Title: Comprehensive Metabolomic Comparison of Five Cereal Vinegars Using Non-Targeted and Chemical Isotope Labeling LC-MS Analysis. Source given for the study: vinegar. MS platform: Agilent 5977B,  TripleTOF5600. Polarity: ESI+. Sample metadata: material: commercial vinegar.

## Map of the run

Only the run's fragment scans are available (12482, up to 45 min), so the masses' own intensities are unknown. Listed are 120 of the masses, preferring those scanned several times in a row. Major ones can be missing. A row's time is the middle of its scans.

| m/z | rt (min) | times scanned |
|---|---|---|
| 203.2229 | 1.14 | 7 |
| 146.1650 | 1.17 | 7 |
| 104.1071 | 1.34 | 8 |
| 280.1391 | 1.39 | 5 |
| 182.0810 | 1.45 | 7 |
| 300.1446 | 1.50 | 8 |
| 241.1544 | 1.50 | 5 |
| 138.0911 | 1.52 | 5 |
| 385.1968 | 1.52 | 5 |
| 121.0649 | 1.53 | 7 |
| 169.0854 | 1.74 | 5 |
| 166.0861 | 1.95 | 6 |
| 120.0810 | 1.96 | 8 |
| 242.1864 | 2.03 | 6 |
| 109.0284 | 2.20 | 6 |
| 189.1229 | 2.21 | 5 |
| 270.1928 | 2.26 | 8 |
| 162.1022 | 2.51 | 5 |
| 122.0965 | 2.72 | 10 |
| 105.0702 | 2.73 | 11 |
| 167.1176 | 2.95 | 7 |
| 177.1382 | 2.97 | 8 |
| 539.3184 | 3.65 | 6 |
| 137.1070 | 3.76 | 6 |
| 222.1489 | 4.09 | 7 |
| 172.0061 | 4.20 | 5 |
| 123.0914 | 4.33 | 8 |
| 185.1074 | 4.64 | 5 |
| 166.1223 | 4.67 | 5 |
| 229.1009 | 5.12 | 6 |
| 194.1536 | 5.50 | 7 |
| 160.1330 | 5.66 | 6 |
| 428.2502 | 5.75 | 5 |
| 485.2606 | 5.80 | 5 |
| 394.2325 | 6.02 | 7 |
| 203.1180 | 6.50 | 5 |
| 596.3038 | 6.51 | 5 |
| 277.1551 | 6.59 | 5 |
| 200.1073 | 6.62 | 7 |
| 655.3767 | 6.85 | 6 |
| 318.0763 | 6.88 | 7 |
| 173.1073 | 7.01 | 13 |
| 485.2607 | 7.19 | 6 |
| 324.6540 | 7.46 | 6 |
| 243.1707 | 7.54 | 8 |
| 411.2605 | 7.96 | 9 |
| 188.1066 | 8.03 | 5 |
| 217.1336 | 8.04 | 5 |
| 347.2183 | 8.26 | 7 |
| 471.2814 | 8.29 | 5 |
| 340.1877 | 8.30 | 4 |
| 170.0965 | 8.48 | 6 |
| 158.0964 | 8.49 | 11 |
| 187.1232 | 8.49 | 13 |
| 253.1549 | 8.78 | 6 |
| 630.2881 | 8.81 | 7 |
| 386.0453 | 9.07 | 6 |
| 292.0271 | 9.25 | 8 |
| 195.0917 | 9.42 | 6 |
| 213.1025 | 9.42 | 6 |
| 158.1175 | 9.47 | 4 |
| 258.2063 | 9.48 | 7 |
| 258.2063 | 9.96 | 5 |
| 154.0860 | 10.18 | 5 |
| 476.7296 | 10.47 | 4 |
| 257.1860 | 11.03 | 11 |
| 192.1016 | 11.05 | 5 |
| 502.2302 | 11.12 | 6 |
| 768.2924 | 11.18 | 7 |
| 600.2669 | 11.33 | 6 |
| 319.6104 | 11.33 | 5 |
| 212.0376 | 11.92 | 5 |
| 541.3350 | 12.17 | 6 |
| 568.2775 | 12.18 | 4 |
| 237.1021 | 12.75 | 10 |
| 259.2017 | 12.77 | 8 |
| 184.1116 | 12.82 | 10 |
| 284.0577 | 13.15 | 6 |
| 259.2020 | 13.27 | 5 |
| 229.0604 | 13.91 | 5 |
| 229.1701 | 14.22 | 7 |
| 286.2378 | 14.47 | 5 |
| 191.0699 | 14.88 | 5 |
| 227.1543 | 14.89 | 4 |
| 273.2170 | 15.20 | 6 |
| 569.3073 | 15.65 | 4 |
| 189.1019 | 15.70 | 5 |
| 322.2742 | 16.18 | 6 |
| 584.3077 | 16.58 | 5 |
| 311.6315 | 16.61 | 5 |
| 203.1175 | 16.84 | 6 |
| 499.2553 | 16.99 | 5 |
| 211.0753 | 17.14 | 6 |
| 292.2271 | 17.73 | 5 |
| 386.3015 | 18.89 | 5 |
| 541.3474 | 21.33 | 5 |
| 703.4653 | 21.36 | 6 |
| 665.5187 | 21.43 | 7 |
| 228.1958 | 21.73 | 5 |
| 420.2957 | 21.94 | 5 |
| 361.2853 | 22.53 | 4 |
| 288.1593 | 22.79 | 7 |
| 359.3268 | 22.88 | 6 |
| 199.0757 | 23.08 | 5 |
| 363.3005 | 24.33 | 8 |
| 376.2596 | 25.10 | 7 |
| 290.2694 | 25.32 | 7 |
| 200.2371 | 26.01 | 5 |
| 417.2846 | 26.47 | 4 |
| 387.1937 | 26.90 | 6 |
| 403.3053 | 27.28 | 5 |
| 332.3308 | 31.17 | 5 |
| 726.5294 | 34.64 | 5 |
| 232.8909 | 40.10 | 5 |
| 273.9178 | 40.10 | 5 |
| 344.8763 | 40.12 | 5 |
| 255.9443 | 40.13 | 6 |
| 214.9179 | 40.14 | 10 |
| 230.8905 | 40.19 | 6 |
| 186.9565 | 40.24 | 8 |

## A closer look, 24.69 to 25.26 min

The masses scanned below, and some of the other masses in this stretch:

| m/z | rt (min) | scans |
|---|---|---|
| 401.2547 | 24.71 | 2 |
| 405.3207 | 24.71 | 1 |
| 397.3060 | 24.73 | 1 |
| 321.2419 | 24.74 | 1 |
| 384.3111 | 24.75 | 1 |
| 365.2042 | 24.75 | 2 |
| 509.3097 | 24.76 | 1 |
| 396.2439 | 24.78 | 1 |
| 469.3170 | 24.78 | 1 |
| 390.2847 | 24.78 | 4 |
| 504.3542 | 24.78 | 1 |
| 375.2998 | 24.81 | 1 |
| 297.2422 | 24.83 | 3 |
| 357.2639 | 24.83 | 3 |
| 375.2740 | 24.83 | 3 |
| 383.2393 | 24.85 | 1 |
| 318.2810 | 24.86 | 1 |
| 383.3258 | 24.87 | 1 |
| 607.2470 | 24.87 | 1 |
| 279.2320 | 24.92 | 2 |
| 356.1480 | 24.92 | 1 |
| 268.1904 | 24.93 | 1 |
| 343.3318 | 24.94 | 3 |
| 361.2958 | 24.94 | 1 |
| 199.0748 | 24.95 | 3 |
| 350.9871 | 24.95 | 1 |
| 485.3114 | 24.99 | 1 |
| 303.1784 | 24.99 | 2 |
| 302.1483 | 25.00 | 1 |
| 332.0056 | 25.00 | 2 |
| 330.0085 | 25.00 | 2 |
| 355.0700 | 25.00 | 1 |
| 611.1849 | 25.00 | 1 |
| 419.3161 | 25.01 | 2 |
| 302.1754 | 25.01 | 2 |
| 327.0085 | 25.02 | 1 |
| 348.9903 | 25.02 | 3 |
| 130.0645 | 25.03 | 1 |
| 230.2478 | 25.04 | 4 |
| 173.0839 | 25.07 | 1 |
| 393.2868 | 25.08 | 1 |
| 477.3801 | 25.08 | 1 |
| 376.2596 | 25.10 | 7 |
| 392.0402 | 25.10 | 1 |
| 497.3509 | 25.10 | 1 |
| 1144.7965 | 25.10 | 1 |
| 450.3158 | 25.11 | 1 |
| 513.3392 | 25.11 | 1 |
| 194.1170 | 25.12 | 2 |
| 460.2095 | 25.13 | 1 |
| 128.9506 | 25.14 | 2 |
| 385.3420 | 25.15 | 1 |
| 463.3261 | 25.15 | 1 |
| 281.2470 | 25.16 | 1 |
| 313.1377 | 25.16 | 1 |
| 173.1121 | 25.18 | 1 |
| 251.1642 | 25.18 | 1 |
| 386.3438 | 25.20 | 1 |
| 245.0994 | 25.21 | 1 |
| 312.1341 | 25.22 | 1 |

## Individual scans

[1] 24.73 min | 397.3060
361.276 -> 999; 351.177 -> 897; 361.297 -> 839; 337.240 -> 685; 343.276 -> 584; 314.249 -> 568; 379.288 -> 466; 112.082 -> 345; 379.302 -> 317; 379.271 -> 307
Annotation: Neutral losses: 3 H2O to 343.276.

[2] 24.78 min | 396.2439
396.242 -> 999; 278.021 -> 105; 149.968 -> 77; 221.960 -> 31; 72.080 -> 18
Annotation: Best ion formula, uncertain: C20H36NaO6+. What was isolated is the M+1 isotope of that ion.

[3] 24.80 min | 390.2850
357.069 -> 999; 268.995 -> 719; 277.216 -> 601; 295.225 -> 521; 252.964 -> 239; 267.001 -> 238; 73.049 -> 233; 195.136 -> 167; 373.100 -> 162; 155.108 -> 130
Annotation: Best ion formula, uncertain: C20H40NO6+. This scan alone may not settle the call. Some main peaks are unassigned, so the spectrum may be mixed.

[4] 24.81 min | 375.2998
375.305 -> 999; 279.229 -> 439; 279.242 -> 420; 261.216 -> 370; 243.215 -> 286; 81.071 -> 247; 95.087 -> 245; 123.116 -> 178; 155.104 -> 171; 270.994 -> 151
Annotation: Low-mass fragments fit 95.087 C7H11+, 81.071 C6H9+.

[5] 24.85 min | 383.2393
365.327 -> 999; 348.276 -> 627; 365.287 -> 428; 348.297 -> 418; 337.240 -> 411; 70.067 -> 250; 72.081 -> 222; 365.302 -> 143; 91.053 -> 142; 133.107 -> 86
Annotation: Low-mass fragments fit 72.081 C4H10N+.

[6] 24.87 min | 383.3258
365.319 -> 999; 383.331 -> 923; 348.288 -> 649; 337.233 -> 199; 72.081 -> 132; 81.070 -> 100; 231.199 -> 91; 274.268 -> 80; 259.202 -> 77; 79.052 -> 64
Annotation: Low-mass fragments fit 81.070 C6H9+, 72.081 C4H10N+.

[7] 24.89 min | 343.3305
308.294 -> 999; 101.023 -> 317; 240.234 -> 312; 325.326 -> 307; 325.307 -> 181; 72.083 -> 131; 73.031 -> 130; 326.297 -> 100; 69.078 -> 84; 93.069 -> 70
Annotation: Neutral losses: H2O + NH3 to 308.294. Low-mass fragments fit 101.023 C4H5O3+.

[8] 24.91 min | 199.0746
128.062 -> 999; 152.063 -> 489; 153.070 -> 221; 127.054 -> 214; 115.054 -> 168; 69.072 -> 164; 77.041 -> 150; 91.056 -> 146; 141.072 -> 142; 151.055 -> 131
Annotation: C13H11O2+; most likely C13H10O2 as [M+H]+. No structure assigned. Confidence 0.92.
Peak assignments:
- 153.070 C12H9+ loss of CH2O2
- 152.063 C12H8+•
- 151.055 C12H7+ loss of CH4O2
- 128.062 C10H8+•
- 127.054 C10H7+ loss of C3H4O2
- 115.054 C9H7+ loss of C4H4O2

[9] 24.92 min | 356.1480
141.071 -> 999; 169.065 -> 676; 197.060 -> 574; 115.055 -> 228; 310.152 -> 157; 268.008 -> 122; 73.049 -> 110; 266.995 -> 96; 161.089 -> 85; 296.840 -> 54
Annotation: Ion formula C20H22NO5+; adduct and structure open. Confidence 0.97. Likely class: Benzene and substituted derivatives.
Peak assignments:
- 197.060 C13H9O2+ loss of C7H13NO3
- 169.065 C12H9O+ loss of C8H13NO4
- 141.071 C11H9+
- 115.055 C9H7+

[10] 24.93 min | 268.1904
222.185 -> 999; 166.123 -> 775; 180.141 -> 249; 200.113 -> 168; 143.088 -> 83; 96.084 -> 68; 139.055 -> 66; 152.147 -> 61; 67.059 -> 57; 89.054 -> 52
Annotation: Ion formula C15H26NO3+; adduct and structure open. This scan alone may not settle the call. Confidence 0.97.
Peak assignments:
- 222.185 C14H24NO+ loss of CH2O2
- 166.123 C10H16NO+ loss of C5H10O2
- 139.055 C11H7+

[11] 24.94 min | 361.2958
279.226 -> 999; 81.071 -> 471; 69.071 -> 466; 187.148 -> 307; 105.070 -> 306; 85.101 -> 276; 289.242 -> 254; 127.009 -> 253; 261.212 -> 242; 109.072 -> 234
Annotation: Low-mass fragments fit 105.070 C8H9+, 85.101 C6H13+, 81.071 C6H9+, 69.071 C5H9+.

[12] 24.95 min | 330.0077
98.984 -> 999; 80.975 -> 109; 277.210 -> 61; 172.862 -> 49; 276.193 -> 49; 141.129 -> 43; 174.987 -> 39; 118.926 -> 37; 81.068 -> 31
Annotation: Likely inorganic or metal-containing ion. Confidence 0.80.

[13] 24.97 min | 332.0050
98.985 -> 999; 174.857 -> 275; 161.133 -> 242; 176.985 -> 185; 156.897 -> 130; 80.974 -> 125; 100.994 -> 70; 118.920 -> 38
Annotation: Likely inorganic or metal-containing ion. Confidence 0.80.

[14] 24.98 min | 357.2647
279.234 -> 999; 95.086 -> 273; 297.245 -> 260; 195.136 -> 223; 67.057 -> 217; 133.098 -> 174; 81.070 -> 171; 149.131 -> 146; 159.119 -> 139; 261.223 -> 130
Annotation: Ion formula C20H37O5+; adduct and structure open. This scan alone may not settle the call. Confidence 0.98.
Peak assignments:
- 297.245 C18H33O3+ loss of C2H4O2
- 279.234 C18H31O2+ loss of C2H6O3
- 261.223 C18H29O+
- 95.086 C7H11+
- 81.070 C6H9+

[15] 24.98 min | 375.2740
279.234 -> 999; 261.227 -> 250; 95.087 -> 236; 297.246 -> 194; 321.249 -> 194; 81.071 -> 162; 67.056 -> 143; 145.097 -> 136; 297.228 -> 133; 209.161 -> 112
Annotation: Best ion formula, uncertain: C20H39O6+. This ion alone may not settle the call.

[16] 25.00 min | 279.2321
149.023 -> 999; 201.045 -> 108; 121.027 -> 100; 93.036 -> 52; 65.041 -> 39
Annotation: Best ion formula, uncertain: C18H31O2+. This spectrum alone may not be enough to confirm it. Some main peaks are unassigned, so the spectrum may be mixed.

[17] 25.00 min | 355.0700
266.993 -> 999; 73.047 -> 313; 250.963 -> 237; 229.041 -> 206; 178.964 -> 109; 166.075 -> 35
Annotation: Likely siloxane background ion. Confidence 0.95.

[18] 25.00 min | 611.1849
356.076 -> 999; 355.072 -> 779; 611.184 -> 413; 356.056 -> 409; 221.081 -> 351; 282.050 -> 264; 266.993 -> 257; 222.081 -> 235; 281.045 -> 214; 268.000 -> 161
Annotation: Likely siloxane background ion. Confidence 0.95.

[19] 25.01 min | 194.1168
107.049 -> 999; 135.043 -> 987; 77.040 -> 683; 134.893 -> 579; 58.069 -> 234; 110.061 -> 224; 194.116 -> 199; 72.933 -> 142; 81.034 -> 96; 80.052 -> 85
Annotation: Ion formula C11H16NO2+; adduct and structure open. This scan alone may not settle the call.

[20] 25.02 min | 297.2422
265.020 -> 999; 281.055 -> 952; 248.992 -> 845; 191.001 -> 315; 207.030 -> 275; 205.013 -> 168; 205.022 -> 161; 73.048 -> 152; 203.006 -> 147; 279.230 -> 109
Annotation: Likely siloxane background ion. Confidence 0.95.

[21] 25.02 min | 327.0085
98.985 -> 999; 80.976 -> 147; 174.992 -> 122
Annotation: Best ion formula, uncertain: C9H19Cl3O4P+.

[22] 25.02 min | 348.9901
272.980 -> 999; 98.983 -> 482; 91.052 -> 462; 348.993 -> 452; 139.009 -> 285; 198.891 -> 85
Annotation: Best ion formula, uncertain: C9H18Cl3NaO4P+. This ion alone may not settle the call.

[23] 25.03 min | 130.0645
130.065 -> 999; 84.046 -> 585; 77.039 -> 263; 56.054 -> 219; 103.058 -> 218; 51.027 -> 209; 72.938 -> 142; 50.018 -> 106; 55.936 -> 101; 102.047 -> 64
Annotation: Low-mass fragments fit 77.039 C6H5+.

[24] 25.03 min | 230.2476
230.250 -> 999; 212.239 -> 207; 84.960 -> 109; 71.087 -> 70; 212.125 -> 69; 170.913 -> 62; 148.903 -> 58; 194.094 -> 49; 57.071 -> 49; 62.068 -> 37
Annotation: Neutral losses: H2O to 212.239. Low-mass fragments fit 57.071 C4H9+.

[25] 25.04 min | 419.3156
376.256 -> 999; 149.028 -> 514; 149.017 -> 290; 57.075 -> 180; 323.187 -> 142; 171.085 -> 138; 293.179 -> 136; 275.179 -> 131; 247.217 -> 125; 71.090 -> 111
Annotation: Ion formula C26H43O4+; adduct and structure open. This scan alone may not settle the call. Some main peaks are unassigned, so the spectrum may be mixed.

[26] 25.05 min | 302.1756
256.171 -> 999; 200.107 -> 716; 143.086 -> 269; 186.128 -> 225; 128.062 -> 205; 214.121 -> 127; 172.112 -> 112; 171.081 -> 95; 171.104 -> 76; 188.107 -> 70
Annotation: C18H24NO3+; most likely C18H23NO3 as [M+H]+. No structure assigned. Confidence 0.94. Likely class: Carboxylic acids and derivatives.
Peak assignments:
- 256.171 C17H22NO+ loss of CH2O2
- 200.107 C13H14NO+ loss of C5H10O2
- 188.107 C12H14NO+ loss of C6H10O2
- 186.128 C13H16N+ loss of C5H8O3
- 172.112 C12H14N+ loss of C6H10O3
- 171.081 C12H11O+ loss of C6H13NO2
- 143.086 C11H11+ loss of C7H13NO3
- 128.062 C10H8+•

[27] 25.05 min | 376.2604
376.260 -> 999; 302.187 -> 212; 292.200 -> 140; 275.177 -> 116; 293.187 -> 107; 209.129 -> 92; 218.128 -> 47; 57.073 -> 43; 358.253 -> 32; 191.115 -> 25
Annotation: [M+H]+ of C21H33N3O3; best candidate, uncertain: CC(C)(C)C(=O)Nc1cc(NC(=O)C(C)(C)C)cc(NC(=O)C(C)(C)C)c1. Confidence 0.69. Likely class: Benzene and substituted derivatives.
Structure candidates for C21H33N3O3 [M+H]+, most likely first:
- CC(C)(C)C(=O)Nc1cc(NC(=O)C(C)(C)C)cc(NC(=O)C(C)(C)C)c1 (0.69)
- not listed (0.31)
Peak assignments:
- 376.260 C21H34N3O3+ (precursor)
- 302.187 C17H24N3O2+ loss of C4H10O
- 293.187 C16H25N2O3+ loss of C5H9N
- 275.177 C16H23N2O2+ loss of C5H11NO
- 218.128 C12H16N3O+ loss of C9H18O2
- 209.129 C11H17N2O2+ loss of C10H17NO

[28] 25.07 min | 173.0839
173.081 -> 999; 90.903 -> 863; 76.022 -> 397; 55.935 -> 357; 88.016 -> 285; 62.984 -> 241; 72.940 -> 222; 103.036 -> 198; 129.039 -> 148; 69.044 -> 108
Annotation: Low-mass fragments fit 69.044 C3H5N2+.

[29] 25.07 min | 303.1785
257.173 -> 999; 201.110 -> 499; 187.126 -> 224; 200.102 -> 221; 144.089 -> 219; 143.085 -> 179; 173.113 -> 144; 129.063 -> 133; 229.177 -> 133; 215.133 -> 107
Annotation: Ion formula C18H24NO3+; adduct and structure open. What was isolated is the M+1 isotope of that ion.

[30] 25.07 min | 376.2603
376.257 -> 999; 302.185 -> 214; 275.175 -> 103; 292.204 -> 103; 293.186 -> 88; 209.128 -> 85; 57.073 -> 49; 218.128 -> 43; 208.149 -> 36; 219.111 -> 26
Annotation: Tentative formulas, best first: C21H34N3O3+, score 0.70. The first would be C21H33N3O3 as [M+H]+. If C21H34N3O3+: assigned product ions: 302.185 C17H24N3O2+, 293.186 C16H25N2O3+, 292.204 C16H26N3O2+, 275.175 C16H23N2O2+, 218.128 C12H16N3O+, 209.128 C11H17N2O2+.

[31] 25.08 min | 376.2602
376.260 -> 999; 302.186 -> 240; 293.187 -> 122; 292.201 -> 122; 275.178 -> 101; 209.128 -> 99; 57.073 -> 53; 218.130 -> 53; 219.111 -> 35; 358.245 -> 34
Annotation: [M+H]+ of C21H33N3O3; best candidate, uncertain: CC(C)(C)C(=O)Nc1cc(NC(=O)C(C)(C)C)cc(NC(=O)C(C)(C)C)c1. Confidence 0.69. Likely class: Benzene and substituted derivatives.
Structure candidates for C21H33N3O3 [M+H]+, most likely first:
- CC(C)(C)C(=O)Nc1cc(NC(=O)C(C)(C)C)cc(NC(=O)C(C)(C)C)c1 (0.69)
- not listed (0.31)
Peak assignments:
- 376.260 C21H34N3O3+ (precursor)
- 302.186 C17H24N3O2+ loss of C4H10O
- 293.187 C16H25N2O3+ loss of C5H9N
- 292.201 C16H26N3O2+ loss of C5H8O
- 275.178 C16H23N2O2+ loss of C5H11NO
- 218.130 C12H16N3O+ loss of C9H18O2
- 209.128 C11H17N2O2+ loss of C10H17NO

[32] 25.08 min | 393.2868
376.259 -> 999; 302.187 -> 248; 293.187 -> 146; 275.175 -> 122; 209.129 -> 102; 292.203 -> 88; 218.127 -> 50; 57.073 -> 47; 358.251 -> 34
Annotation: Elutes with scan 27, and the two masses fit one molecule, C21H33N3O3, as [M+H]+ there and [M+NH4]+ here. [M+NH4]+ of C21H33N3O3; best candidate, uncertain: CC(C)(C)C(=O)Nc1cc(NC(=O)C(C)(C)C)cc(NC(=O)C(C)(C)C)c1. Confidence 0.64. Likely class: Benzene and substituted derivatives.
Structure candidates for C21H33N3O3 [M+NH4]+, most likely first:
- CC(C)(C)C(=O)Nc1cc(NC(=O)C(C)(C)C)cc(NC(=O)C(C)(C)C)c1 (0.64)
- N-[3,5-bis(2-methylbutanoylamino)phenyl]-2-methylbutanamide, CCC(C)C(=O)Nc1cc(NC(=O)C(C)CC)cc(NC(=O)C(C)CC)c1 (0.05)
- not listed (0.31)
Peak assignments:
- 376.259 C21H34N3O3+ loss of NH3
- 302.187 C19H26O3+•
- 293.187 C16H25N2O3+ loss of C5H12N2
- 292.203 C16H26N3O2+ loss of C5H11NO
- 275.175 C16H23N2O2+ loss of C5H14N2O
- 209.129 C11H17N2O2+ loss of C10H20N2O

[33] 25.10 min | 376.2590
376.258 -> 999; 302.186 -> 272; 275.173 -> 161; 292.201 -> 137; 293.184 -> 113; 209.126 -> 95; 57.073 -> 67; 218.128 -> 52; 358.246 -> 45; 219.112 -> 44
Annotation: Ion formula C21H34N3O3+; adduct and structure open. This scan alone may not settle the call.

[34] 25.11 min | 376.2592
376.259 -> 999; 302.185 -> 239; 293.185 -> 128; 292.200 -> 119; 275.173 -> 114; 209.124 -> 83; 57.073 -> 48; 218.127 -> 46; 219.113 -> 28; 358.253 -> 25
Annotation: Ion formula C21H34N3O3+; adduct and structure open. This scan alone may not settle the call.

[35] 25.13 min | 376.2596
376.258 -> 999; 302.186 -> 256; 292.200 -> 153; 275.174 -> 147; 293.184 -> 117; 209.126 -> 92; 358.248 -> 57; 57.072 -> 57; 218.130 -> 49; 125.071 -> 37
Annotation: Ion formula C21H34N3O3+; adduct and structure open. This scan alone may not settle the call.

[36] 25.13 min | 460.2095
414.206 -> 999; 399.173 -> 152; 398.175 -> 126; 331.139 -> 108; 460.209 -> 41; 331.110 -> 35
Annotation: Tentative formulas, best first: C20H34N3O7S+, score 0.16. Neutral losses: CH2O2 to 414.206.

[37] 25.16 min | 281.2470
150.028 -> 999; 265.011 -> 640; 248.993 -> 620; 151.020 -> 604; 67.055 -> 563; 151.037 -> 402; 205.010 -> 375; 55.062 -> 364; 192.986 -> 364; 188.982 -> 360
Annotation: Best ion formula, uncertain: C18H33O2+. Some main peaks are unassigned, so the spectrum may be mixed.

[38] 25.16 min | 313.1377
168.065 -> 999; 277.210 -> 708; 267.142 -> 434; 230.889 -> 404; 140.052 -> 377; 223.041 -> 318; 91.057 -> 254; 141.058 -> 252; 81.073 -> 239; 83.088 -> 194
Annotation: Best ion formula, uncertain: C17H18N3O3+. What was isolated is the M+1 isotope of that ion.

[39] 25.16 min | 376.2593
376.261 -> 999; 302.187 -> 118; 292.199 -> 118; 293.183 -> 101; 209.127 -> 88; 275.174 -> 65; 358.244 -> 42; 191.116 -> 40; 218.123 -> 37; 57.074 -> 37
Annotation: Ion formula C21H34N3O3+; adduct and structure open. This scan alone may not settle the call.

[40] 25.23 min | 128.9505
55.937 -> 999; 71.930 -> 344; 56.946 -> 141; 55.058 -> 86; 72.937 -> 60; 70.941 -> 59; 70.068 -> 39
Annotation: Likely inorganic or metal-containing ion. Confidence 0.80.

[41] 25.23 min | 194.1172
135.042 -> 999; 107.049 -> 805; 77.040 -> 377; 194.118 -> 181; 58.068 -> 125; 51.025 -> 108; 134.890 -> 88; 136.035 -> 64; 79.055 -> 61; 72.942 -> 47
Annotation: Ion formula C11H16NO2+; adduct and structure open. This scan alone may not settle the call. Some main peaks are unassigned, so the spectrum may be mixed.

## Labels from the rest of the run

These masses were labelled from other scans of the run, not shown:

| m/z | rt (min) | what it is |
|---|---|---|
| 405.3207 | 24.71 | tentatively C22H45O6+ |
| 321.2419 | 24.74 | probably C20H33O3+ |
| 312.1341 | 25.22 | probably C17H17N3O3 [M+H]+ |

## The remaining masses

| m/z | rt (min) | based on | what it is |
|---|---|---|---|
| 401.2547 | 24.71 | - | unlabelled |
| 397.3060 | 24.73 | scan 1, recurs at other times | unlabelled (perhaps background, or a peak's tail) |
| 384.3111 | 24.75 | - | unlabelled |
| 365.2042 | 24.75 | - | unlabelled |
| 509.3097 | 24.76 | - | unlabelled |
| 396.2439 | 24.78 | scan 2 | perhaps an isotope peak of C20H36NaO6+ |
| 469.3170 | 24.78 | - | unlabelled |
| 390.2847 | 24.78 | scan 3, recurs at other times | tentatively C20H40NO6+ (the spectrum may be mixed) (perhaps background, or a peak's tail) |
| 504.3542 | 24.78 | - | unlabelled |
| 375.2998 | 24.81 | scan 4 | unlabelled |
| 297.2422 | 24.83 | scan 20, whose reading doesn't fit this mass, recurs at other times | unlabelled (perhaps background, or a peak's tail) |
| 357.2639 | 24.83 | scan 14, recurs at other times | probably C20H37O5+ (perhaps background, or a peak's tail) |
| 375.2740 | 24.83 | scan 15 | tentatively C20H39O6+ |
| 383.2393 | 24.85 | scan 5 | unlabelled |
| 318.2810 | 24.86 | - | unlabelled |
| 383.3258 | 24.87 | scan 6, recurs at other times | unlabelled (perhaps background, or a peak's tail) |
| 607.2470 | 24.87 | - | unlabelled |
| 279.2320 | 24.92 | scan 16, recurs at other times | tentatively C18H31O2+ (the spectrum may be mixed) (perhaps background, or a peak's tail) |
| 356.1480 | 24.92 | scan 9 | C20H22NO5+ |
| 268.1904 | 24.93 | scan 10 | probably C15H26NO3+ |
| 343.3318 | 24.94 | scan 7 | unlabelled |
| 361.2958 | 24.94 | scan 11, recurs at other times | unlabelled (perhaps background, or a peak's tail) |
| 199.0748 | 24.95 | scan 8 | probably C13H10O2 [M+H]+ |
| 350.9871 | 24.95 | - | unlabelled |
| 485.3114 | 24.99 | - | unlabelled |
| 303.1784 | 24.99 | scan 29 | perhaps an isotope peak of C18H24NO3+ |
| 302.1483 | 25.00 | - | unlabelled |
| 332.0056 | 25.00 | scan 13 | probably an inorganic or metal-containing ion |
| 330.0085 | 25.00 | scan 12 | probably an inorganic or metal-containing ion |
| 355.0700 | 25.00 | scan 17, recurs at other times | probably a siloxane background ion (perhaps background, or a peak's tail) |
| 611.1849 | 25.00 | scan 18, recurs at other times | probably a siloxane background ion (perhaps background, or a peak's tail) |
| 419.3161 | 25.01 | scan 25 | probably C26H43O4+ (the spectrum may be mixed) |
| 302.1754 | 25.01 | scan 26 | probably C18H23NO3 [M+H]+ |
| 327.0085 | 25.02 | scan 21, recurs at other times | tentatively C9H19Cl3O4P+ (perhaps background, or a peak's tail) |
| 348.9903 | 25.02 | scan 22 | tentatively C9H18Cl3NaO4P+ |
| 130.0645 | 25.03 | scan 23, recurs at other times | unlabelled (perhaps background, or a peak's tail) |
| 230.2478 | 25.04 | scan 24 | unlabelled |
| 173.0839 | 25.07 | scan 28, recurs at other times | unlabelled (perhaps background, or a peak's tail) |
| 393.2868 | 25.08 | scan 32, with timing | probably [M+NH4]+ of the molecule that gives 376.2596 (C21H33N3O3), usually a lab contaminant |
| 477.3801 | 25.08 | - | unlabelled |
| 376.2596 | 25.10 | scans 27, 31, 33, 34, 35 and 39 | tentatively CC(C)(C)C(=O)Nc1cc(NC(=O)C(C)(C)C)cc(NC(=O)C(C)(C)C)c1, C21H33N3O3 [M+H]+, usually a lab contaminant |
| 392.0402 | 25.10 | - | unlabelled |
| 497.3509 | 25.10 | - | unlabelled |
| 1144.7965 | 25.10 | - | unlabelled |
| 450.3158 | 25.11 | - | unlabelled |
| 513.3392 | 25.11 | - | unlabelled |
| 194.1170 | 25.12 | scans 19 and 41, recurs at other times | probably C11H16NO2+ (perhaps background, or a peak's tail) |
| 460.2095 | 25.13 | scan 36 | unlabelled |
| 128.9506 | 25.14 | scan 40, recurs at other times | probably an inorganic or metal-containing ion (perhaps background, or a peak's tail) |
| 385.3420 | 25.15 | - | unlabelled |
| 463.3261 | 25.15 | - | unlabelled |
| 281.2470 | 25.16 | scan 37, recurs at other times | tentatively C18H33O2+ (the spectrum may be mixed) (perhaps background, or a peak's tail) |
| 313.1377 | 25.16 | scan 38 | perhaps an isotope peak of C17H18N3O3+ |
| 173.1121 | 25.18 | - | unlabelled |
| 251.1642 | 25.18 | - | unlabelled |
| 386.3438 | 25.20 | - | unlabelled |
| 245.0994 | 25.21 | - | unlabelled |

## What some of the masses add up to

- At 25.10 min, 2 masses probably come from one molecule, tentatively CC(C)(C)C(=O)Nc1cc(NC(=O)C(C)(C)C)cc(NC(=O)C(C)(C)C)c1 (C21H33N3O3), usually a lab contaminant: 376.2596 [M+H]+ and 393.2868 [M+NH4]+.